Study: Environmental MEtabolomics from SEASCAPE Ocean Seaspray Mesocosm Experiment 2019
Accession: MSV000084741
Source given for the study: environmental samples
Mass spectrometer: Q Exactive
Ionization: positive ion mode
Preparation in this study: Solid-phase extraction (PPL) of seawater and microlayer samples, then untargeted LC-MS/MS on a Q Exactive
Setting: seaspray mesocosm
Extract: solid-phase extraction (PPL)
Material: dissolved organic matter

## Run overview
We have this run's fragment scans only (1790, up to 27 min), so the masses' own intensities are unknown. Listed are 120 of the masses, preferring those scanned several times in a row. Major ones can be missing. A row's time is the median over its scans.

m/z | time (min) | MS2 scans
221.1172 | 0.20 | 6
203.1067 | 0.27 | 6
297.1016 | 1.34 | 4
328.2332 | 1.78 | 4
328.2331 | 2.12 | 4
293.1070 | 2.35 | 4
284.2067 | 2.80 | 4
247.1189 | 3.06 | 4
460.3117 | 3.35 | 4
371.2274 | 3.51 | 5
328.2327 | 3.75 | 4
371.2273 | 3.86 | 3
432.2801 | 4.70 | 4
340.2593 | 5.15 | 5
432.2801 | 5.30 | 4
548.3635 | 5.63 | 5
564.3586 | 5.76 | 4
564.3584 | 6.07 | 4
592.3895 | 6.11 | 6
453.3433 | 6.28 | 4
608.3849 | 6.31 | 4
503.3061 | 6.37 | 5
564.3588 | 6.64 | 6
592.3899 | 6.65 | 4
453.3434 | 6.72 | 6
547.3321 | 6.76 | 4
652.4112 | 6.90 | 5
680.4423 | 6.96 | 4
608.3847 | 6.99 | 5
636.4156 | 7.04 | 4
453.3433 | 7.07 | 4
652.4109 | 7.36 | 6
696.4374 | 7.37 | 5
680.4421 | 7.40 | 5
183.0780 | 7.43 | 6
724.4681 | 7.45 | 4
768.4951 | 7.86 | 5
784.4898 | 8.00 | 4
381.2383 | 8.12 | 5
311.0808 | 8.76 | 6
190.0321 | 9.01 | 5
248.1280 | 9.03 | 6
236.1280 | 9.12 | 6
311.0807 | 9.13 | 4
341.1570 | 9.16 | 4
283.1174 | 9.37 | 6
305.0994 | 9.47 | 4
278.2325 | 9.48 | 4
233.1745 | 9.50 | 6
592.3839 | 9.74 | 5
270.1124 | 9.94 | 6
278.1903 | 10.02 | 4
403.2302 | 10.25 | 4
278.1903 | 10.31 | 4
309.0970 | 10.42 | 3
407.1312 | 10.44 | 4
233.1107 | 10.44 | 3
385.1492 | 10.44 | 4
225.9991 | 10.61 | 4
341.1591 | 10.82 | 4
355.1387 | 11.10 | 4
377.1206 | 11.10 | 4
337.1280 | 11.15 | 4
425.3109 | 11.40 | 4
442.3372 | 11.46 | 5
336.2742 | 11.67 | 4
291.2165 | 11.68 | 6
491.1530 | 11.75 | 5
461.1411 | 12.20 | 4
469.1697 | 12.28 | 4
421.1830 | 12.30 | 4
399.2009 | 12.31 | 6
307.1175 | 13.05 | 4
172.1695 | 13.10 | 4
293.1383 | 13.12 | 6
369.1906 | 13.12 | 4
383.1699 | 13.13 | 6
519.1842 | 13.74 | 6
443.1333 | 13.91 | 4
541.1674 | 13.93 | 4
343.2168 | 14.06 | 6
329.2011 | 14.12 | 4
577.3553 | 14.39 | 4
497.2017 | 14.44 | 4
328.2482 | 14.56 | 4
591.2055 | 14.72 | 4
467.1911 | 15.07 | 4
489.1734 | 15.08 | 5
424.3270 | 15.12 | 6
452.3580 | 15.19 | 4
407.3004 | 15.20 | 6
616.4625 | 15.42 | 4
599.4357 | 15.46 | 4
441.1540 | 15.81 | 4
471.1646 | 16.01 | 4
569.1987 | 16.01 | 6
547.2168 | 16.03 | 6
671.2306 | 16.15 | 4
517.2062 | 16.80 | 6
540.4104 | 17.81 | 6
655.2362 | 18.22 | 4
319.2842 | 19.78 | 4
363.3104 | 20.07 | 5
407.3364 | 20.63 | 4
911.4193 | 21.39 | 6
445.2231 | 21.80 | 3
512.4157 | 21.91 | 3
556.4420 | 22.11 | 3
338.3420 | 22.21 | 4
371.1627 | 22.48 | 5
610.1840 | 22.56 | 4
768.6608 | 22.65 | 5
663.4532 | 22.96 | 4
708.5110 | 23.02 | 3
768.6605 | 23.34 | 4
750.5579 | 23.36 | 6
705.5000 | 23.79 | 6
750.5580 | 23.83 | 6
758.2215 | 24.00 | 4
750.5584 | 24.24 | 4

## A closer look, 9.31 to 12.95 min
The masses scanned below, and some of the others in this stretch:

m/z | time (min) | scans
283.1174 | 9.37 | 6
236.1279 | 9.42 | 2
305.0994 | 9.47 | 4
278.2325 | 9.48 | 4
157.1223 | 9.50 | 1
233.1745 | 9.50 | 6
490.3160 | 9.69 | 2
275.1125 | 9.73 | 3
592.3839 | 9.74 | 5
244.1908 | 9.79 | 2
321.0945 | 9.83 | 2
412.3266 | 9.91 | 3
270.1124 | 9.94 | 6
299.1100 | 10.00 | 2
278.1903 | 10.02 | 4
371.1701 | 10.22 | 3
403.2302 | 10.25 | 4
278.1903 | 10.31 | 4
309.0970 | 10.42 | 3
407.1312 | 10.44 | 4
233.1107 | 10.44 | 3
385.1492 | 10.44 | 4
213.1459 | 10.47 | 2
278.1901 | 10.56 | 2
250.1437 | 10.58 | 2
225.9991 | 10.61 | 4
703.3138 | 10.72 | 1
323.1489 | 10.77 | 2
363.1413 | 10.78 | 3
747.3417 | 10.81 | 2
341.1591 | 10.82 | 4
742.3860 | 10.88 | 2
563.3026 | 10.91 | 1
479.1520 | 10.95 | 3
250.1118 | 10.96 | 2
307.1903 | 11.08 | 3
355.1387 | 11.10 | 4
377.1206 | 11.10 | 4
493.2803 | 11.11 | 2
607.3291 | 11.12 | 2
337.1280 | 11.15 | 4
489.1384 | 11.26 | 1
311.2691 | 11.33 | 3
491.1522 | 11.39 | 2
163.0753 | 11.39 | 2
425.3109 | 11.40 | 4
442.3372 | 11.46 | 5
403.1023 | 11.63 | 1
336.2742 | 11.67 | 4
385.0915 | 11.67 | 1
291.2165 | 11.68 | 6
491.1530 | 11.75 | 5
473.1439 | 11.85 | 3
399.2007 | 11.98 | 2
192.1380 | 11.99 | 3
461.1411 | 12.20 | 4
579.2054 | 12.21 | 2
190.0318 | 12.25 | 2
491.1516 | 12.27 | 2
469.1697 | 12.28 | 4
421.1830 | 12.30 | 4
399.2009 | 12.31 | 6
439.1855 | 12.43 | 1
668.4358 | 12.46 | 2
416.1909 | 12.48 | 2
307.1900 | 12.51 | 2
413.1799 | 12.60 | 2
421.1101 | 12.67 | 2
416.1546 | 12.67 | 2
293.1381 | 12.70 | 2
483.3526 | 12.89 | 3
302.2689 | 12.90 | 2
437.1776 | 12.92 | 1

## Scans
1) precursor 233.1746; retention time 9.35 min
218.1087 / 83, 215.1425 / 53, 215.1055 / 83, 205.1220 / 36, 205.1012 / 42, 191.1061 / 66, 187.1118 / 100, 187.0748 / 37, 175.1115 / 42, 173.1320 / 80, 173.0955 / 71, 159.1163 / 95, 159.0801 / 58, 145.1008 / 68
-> No confident formula. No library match.

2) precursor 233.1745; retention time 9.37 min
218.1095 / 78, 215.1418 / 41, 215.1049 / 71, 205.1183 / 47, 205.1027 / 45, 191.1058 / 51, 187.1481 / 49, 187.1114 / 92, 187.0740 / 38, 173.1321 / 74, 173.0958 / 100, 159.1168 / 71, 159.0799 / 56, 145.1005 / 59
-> No confident formula. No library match.

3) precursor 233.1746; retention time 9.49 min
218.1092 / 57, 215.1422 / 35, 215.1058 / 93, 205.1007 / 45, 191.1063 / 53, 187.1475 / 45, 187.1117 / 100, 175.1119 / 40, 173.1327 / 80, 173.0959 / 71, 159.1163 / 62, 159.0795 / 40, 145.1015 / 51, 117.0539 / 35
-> No confident formula. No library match.

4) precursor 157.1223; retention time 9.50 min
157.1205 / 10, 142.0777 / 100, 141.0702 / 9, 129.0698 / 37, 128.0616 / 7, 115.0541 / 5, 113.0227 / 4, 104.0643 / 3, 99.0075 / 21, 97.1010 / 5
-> C9H17O2+; most likely C9H16O2 as [M+H]+. No structure assigned.

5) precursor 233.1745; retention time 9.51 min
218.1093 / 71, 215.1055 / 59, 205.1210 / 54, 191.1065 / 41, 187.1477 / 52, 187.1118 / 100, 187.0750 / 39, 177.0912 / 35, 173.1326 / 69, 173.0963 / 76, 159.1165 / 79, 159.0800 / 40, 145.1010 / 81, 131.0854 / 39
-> No confident formula. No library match.

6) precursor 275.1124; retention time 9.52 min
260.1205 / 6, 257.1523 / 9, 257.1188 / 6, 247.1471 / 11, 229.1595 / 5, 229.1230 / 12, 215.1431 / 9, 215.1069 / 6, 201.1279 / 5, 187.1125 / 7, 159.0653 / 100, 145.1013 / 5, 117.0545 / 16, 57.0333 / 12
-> Tentative composition C12H19O7+.
Ranked candidates for C12H18O7 [M+H]+:
- 2,3-diacetyloxypropyl 4-oxopentanoate, CC(=O)CCC(=O)OCC(COC(C)=O)OC(C)=O 0.09
- CC(=O)CCC(=O)OC(COC(C)=O)COC(C)=O (in silico) 0.08
- something else 0.83
Annotated peaks:
- 57.0333 C3H5O+
- 117.0545 C5H9O3+
- 145.1013 C11H13+
- 159.0653 C7H11O4+

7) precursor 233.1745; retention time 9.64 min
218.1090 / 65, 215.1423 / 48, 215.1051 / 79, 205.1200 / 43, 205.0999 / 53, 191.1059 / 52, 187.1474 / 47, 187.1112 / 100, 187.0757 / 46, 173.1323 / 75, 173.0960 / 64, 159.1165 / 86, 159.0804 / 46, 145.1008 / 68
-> No confident formula. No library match.

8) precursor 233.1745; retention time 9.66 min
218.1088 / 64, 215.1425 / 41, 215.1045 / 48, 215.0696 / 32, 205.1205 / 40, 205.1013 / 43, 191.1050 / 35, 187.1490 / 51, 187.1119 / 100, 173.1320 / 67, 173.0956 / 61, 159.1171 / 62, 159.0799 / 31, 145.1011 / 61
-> No confident formula. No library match.

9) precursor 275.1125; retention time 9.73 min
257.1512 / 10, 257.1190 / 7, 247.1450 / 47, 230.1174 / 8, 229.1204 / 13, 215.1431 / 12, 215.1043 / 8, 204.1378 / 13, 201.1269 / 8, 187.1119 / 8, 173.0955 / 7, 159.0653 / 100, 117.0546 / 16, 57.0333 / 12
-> Tentative composition C12H19O7+.
Ranked candidates for C12H18O7 [M+H]+:
- 2,3-diacetyloxypropyl 4-oxopentanoate, CC(=O)CCC(=O)OCC(COC(C)=O)OC(C)=O 0.09
- CC(=O)CCC(=O)OC(COC(C)=O)COC(C)=O (in silico) 0.08
- something else 0.83
Annotated peaks:
- 57.0333 C3H5O+
- 117.0546 C5H9O3+
- 159.0653 C7H11O4+

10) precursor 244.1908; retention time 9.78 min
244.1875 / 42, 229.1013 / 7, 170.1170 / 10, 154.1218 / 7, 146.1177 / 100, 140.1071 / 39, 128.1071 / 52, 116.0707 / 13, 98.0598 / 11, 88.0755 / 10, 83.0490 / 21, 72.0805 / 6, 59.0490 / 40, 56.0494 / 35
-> [M+H]+ of C13H25NO3; best candidate, uncertain: CC(C)(O)CON1C(C)(C)CC(=O)CC1(C)C.
Ranked candidates for C13H25NO3 [M+H]+:
- CC(C)(O)CON1C(C)(C)CC(=O)CC1(C)C 0.63
- CC(C)(O)CON1CCC(=O)C(C)(C)C1(C)C 0.07
- something else 0.30
Annotated peaks:
- 56.0494 C3H6N+
- 59.0490 C3H7O+
- 72.0805 C4H10N+
- 83.0490 C5H7O+
- 88.0755 C4H10NO+
- 98.0598 C5H8NO+
- 116.0707 C5H10NO2+
- 128.1071 C7H14NO+
- 140.1071 C8H14NO+
- 146.1177 C7H16NO2+
- 154.1218 C9H16NO+
- 170.1170 C9H16NO2+
- 244.1875 C13H26NO3+ precursor

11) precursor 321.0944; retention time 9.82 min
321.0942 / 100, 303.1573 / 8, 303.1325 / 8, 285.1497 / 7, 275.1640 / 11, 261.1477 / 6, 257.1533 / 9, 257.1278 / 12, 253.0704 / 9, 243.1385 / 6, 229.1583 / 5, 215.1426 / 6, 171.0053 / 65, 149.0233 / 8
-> No confident formula. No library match.

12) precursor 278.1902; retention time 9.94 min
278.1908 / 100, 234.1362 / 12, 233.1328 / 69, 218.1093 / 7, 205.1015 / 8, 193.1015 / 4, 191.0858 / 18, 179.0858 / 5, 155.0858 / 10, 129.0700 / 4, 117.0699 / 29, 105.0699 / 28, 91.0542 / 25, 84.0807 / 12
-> Ion formula C20H24N+; adduct and structure open. Class: Dibenzocycloheptenes.
Annotated peaks:
- 84.0807 C5H10N+
- 91.0542 C7H7+
- 105.0699 C8H9+
- 117.0699 C9H9+
- 129.0700 C10H9+
- 155.0858 C12H11+
- 179.0858 C14H11+
- 191.0858 C15H11+
- 193.1015 C15H13+
- 205.1015 C16H13+
- 218.1093 C17H14+•
- 233.1328 C18H17+
- 278.1908 C20H24N+ precursor

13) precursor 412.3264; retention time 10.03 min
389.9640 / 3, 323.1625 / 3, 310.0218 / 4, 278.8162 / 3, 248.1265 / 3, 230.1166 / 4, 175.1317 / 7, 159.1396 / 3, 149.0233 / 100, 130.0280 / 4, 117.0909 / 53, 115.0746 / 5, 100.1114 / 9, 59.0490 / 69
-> C20H46NO7+; most likely C20H42O7 as [M+NH4]+. No structure assigned. Class: Organooxygen compounds.
Annotated peaks:
- 59.0490 C3H7O+
- 115.0746 C6H11O2+
- 117.0909 C6H13O2+
- 175.1317 C9H19O3+

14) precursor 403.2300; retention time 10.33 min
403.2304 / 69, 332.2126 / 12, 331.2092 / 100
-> C18H36NaO8+; most likely C18H36O8 as [M+Na]+. No structure assigned.
Annotated peaks:
- 331.2092 C15H32NaO6+
- 403.2304 C18H36NaO8+ precursor

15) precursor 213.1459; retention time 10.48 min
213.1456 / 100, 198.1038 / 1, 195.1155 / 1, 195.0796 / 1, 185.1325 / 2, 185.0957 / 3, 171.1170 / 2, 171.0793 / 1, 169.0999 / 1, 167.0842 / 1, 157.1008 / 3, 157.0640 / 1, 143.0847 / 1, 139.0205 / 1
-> No confident formula. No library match.

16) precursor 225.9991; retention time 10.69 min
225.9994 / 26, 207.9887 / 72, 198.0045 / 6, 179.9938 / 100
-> [M+H]+ of C9H7NO2S2, probably 2-(1,3-benzothiazol-2-ylsulfanyl)acetic acid, O=C(O)CSc1nc2ccccc2s1. Class: Benzothiazoles.
Ranked candidates for C9H7NO2S2 [M+H]+:
- 2-(1,3-benzothiazol-2-ylsulfanyl)acetic acid, O=C(O)CSc1nc2ccccc2s1 0.79
- something else 0.21
Annotated peaks:
- 179.9938 C8H6NS2+
- 198.0045 C8H8NOS2+
- 207.9887 C9H6NOS2+
- 225.9994 C9H8NO2S2+ precursor

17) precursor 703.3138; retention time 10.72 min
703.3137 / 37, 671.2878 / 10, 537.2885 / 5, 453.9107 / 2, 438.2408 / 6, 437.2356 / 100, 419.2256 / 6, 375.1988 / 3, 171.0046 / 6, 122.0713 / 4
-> C31H52NaO16+; most likely C31H52O16 as [M+Na]+. No structure assigned. Class: Benzene and substituted derivatives. Another ion of the same compound would help confirm this.
Annotated peaks:
- 419.2256 C18H36NaO9+
- 437.2356 C18H38NaO10+
- 671.2878 C30H48NaO15+
- 703.3137 C31H52NaO16+ precursor

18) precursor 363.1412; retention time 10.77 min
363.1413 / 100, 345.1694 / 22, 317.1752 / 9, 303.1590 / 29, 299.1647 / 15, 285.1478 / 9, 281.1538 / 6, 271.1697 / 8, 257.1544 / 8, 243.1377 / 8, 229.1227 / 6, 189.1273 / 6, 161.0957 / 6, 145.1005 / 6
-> C17H24NaO7+; most likely C17H24O7 as [M+Na]+. No structure assigned. Class: Benzene and substituted derivatives. Another ion of the same compound would help confirm this.
Annotated peaks:
- 145.1005 C11H13+
- 161.0957 C11H13O+
- 189.1273 C13H17O+
- 229.1227 C15H17O2+
- 243.1377 C16H19O2+
- 363.1413 C17H24NaO7+ precursor

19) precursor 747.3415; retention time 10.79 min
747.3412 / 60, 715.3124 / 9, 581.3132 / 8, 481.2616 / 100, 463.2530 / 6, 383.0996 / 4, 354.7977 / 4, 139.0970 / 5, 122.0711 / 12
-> C33H56NaO17+; most likely C33H56O17 as [M+Na]+. No structure assigned. Another ion of the same compound would help confirm this.
Annotated peaks:
- 463.2530 C22H39O10+
- 481.2616 C20H42NaO11+
- 581.3132 C25H50NaO13+
- 715.3124 C32H52NaO16+
- 747.3412 C33H56NaO17+ precursor

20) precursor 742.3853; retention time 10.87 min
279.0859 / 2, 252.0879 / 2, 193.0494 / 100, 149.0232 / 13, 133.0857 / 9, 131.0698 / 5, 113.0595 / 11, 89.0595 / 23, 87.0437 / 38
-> Comes out with scan 19, and together they fit one molecule, C33H56O17, as [M+Na]+ there and [M+NH4]+ here. The ion is then C33H60NO17+.
Annotated peaks:
- 87.0437 C4H7O2+
- 89.0595 C4H9O2+
- 113.0595 C6H9O2+
- 131.0698 C6H11O3+
- 133.0857 C6H13O3+
- 149.0232 C8H5O3+
- 193.0494 C10H9O4+

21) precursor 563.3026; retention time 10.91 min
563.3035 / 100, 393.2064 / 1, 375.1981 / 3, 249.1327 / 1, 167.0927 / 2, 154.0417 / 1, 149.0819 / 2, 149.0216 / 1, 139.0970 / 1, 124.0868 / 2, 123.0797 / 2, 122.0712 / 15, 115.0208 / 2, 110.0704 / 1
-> By mass alone: 167.0927 C7H11N4O+, 149.0819 C7H9N4+, 124.0868 C6H10N3+, 122.0712 C6H8N3+. No confident formula. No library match.

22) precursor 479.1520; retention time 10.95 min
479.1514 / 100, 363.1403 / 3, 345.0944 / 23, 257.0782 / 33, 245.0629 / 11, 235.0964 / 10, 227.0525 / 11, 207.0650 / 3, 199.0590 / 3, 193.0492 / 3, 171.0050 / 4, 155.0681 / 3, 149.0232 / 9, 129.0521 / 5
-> C21H28NaO11+; most likely C21H28O11 as [M+Na]+. No structure assigned.
Annotated peaks:
- 129.0521 C4H10NaO3+
- 149.0232 C8H5O3+
- 155.0681 C6H12NaO3+
- 193.0492 C10H9O4+
- 199.0590 C9H11O5+
- 207.0650 C11H11O4+
- 227.0525 C8H12NaO6+
- 235.0964 C13H15O4+
- 245.0629 C8H14NaO7+
- 257.0782 C13H14NaO4+
- 345.0944 C16H18NaO7+
- 363.1403 C17H24NaO7+
- 479.1514 C21H28NaO11+ precursor

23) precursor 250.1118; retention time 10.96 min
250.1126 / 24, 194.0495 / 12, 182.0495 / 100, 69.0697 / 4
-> [M+H]+ of C11H15N5S, probably N-(3-methylbut-2-enyl)-2-methylsulfanyl-7H-purin-6-amine, CSc1nc(NCC=C(C)C)c2[nH]cnc2n1. Class: Imidazopyrimidines.
Ranked candidates for C11H15N5S [M+H]+:
- N-(3-methylbut-2-enyl)-2-methylsulfanyl-7H-purin-6-amine, CSc1nc(NCC=C(C)C)c2[nH]cnc2n1 0.75
- something else 0.25
Annotated peaks:
- 182.0495 C6H8N5S+ (piece *Nc1nc(SC)nc2nc[nH]c12)
- 194.0495 C7H8N5S+ (piece *CNc1nc(SC)nc2nc[nH]c12)
- 250.1126 C11H16N5S+ precursor

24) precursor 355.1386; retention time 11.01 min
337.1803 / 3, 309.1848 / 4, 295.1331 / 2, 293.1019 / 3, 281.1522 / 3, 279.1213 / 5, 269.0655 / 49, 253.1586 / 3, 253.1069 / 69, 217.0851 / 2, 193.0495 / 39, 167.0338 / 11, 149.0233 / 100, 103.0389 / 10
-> C17H23O8+; most likely C17H22O8 as [M+H]+. No structure assigned. Class: Benzene and substituted derivatives.
Annotated peaks:
- 103.0389 C4H7O3+
- 149.0233 C8H5O3+
- 167.0338 C8H7O4+
- 193.0495 C10H9O4+
- 253.1069 C13H17O5+
- 269.0655 C12H13O7+
- 279.1213 C15H19O5+

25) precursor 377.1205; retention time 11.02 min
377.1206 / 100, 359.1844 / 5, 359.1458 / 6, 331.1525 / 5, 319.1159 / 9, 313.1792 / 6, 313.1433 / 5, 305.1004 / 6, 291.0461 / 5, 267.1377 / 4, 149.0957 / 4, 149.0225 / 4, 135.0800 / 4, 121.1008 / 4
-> Comes out with scan 24, and the two masses fit one molecule, C17H22O8, as [M+H]+ there and [M+Na]+ here. So this ion is probably C17H22NaO8+.
Annotated peaks:
- 121.1008 C9H13+
- 135.0800 C9H11O+
- 149.0225 C8H5O3+
- 149.0957 C10H13O+
- 377.1206 C17H22NaO8+ precursor

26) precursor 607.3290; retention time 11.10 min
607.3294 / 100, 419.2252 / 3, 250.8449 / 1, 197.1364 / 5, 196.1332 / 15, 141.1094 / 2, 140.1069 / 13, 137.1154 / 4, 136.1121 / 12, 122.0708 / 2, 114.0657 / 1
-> Ion formula C27H52NaO13+; adduct and structure open. Another ion of the same compound would help confirm this.

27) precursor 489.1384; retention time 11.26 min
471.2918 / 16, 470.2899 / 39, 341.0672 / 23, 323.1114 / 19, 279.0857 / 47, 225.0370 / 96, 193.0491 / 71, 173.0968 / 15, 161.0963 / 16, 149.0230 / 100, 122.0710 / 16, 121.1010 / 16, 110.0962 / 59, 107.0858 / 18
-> By mass alone: 122.0710 C6H8N3+, 121.1010 C9H13+, 110.0962 C7H12N+, 107.0858 C8H11+. No confident formula. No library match.

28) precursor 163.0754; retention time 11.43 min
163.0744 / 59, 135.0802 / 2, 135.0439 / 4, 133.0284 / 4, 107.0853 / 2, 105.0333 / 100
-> Ion formula C10H11O2+; adduct and structure open.
Annotated peaks:
- 105.0333 C7H5O+
- 135.0439 C8H7O2+
- 163.0744 C10H11O2+ precursor

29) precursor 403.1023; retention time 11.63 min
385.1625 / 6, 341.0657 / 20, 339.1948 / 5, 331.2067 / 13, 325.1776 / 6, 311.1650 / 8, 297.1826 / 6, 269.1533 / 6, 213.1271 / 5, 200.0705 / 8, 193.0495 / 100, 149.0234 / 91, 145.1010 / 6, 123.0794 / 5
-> C20H19O9+; most likely C20H18O9 as [M+H]+. No structure assigned.
Ranked candidates for C20H18O9 [M+H]+:
- O=C(O)c1ccc(C(=O)OCCOC(=O)c2ccc(C(=O)OCCO)cc2)cc1 0.24
- O=C(O)c1ccccc1C(=O)OCCOCCOC(=O)c1ccccc1C(=O)O 0.05
- O=C(O)c1ccccc1C(=O)OCCOC(=O)c1ccccc1C(=O)OCCO (in silico) 0.03
- something else 0.68
Annotated peaks:
- 123.0794 C8H11O+
- 145.1010 C11H13+
- 149.0234 C8H5O3+
- 193.0495 C10H9O4+
- 341.0657 C18H13O7+

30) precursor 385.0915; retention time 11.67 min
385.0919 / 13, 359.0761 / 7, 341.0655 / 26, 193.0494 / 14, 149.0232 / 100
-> Ion formula C20H17O8+; adduct and structure open.
Annotated peaks:
- 149.0232 C8H5O3+
- 193.0494 C10H9O4+
- 341.0655 C18H13O7+
- 359.0761 C18H15O8+
- 385.0919 C20H17O8+ precursor

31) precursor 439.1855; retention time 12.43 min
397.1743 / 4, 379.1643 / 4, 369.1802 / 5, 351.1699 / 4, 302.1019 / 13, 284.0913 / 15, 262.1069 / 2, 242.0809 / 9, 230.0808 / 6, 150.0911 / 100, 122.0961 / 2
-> Ion formula C24H27N2O6+; adduct and structure open.
Annotated peaks:
- 150.0911 C9H12NO+
- 230.0808 C13H12NO3+
- 242.0809 C14H12NO3+
- 284.0913 C16H14NO4+
- 302.1019 C16H16NO5+
- 351.1699 C21H23N2O3+
- 369.1802 C21H25N2O4+
- 379.1643 C22H23N2O4+

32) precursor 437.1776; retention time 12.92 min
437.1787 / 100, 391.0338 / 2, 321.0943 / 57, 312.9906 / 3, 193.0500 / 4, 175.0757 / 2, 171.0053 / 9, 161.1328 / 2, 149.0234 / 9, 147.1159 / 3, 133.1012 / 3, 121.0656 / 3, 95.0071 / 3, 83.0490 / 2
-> C20H30NaO9+; most likely C20H30O9 as [M+Na]+. No structure assigned. Class: Benzene and substituted derivatives.
Ranked candidates for C20H30O9 [M+Na]+:
- CCOCCOCCOC(=O)c1ccccc1C(=O)OCCOCCOCCO (in silico) 0.15
- CCC(CO)(CO)COC(=O)c1ccccc1C(=O)OCCOCCOCCO 0.15
- something else 0.70
Annotated peaks:
- 83.0490 C5H7O+
- 121.0656 C8H9O+
- 133.1012 C10H13+
- 147.1159 C11H15+
- 149.0234 C8H5O3+
- 175.0757 C11H11O2+
- 193.0500 C10H9O4+
- 321.0943 C14H18NaO7+
- 437.1787 C20H30NaO9+ precursor

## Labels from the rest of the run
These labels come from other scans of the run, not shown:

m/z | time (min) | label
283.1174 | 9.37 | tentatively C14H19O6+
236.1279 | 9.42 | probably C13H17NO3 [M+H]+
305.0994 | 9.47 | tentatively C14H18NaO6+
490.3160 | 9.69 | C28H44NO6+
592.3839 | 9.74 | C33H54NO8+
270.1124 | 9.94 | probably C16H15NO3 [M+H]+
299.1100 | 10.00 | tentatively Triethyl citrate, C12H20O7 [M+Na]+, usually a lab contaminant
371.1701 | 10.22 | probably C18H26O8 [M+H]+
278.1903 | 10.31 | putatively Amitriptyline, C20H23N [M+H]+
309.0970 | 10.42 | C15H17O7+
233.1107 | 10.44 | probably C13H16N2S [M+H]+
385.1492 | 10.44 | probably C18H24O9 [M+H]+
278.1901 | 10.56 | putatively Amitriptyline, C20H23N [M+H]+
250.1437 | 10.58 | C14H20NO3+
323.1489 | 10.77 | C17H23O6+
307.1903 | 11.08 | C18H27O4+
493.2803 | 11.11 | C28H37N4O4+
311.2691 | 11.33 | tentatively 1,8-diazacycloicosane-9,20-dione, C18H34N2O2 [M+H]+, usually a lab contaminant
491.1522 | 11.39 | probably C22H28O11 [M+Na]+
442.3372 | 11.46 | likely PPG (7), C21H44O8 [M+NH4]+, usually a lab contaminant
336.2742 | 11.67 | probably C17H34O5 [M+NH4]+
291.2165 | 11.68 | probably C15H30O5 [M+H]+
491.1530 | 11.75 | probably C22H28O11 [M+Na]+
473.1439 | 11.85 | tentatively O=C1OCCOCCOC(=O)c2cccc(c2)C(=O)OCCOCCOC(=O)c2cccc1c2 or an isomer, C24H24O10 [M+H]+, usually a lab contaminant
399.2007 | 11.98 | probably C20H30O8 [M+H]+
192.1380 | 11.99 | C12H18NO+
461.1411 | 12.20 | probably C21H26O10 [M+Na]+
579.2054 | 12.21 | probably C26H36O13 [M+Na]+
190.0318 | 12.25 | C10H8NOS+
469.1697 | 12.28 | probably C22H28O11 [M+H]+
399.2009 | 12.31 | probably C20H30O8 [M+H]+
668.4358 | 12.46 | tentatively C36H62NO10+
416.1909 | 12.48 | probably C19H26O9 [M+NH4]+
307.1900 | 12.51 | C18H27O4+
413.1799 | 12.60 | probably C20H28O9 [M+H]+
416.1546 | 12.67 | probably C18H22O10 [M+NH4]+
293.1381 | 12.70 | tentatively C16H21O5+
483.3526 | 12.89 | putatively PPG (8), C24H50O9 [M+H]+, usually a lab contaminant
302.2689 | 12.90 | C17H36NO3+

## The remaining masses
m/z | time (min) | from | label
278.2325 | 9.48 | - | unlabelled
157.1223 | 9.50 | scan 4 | probably C9H16O2 [M+H]+
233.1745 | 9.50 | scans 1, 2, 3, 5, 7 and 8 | unlabelled
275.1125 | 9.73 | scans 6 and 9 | tentatively C12H19O7+
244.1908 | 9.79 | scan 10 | tentatively CC(C)(O)CON1C(C)(C)CC(=O)CC1(C)C, C13H25NO3 [M+H]+, usually a lab contaminant
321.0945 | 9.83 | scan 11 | unlabelled
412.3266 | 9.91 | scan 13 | probably C20H42O7 [M+NH4]+
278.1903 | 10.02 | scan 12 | C20H24N+
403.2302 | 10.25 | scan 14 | probably C18H36O8 [M+Na]+
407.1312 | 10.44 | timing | probably [M+Na]+ of the molecule that gives 385.1492 (C18H24O9)
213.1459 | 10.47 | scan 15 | unlabelled
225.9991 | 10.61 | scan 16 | likely 2-(1,3-benzothiazol-2-ylsulfanyl)acetic acid, C9H7NO2S2 [M+H]+, usually a lab contaminant
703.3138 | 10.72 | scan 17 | probably C31H52O16 [M+Na]+
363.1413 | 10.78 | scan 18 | probably C17H24O7 [M+Na]+
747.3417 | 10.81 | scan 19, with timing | probably [M+Na]+ of the molecule that gives 742.3860 (C33H56O17)
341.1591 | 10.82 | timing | probably [M+H]+ of the molecule that gives 363.1413 (C17H24O7)
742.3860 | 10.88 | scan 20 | probably C33H56O17 [M+NH4]+
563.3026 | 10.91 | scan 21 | unlabelled
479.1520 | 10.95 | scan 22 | probably C21H28O11 [M+Na]+
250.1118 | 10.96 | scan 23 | likely N-(3-methylbut-2-enyl)-2-methylsulfanyl-7H-purin-6-amine, C11H15N5S [M+H]+
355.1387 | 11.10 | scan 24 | probably C17H22O8 [M+H]+
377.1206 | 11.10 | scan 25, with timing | probably [M+Na]+ of the molecule that gives 355.1387 (C17H22O8)
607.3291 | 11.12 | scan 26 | probably C27H52NaO13+
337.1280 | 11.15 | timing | probably [M+H-H2O]+ of the molecule that gives 355.1387 (C17H22O8)
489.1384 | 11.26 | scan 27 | unlabelled
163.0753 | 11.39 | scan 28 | C10H11O2+
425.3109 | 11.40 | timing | probably [M+H]+ of the molecule that gives 442.3372 (likely PPG (7)), usually a lab contaminant
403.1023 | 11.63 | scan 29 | probably C20H18O9 [M+H]+
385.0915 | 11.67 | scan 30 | C20H17O8+
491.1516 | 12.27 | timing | probably [M+Na]+ of the molecule that gives 469.1697 (C22H28O11)
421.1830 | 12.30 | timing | probably [M+Na]+ of the molecule that gives 399.2009 (C20H30O8)
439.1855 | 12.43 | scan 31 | C24H27N2O6+
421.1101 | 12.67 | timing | probably [M+Na]+ of the molecule that gives 416.1546 (C18H22O10)
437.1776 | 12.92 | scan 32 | probably C20H30O9 [M+Na]+

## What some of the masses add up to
- At 10.44 min, 2 masses probably come from one molecule, C18H24O9: 385.1492 [M+H]+ and 407.1312 [M+Na]+.
- At 10.78 min, 2 masses probably come from one molecule, C17H24O7: 363.1413 [M+Na]+ and 341.1591 [M+H]+.
- At 10.88 min, 2 masses probably come from one molecule, C33H56O17: 742.3860 [M+NH4]+ and 747.3417 [M+Na]+.
- At 11.10 min, 3 masses probably come from one molecule, C17H22O8: 355.1387 [M+H]+, 377.1206 [M+Na]+ and 337.1280 [M+H-H2O]+.
- At 11.46 min, 2 masses probably come from one molecule, likely PPG (7) (C21H44O8), usually a lab contaminant: 442.3372 [M+NH4]+ and 425.3109 [M+H]+.
- At 12.28 min, 2 masses probably come from one molecule, C22H28O11: 469.1697 [M+H]+ and 491.1516 [M+Na]+.
- At 12.31 min, 2 masses probably come from one molecule, C20H30O8: 399.2009 [M+H]+ and 421.1830 [M+Na]+.
- At 12.67 min, 2 masses probably come from one molecule, C18H22O10: 416.1546 [M+NH4]+ and 421.1101 [M+Na]+.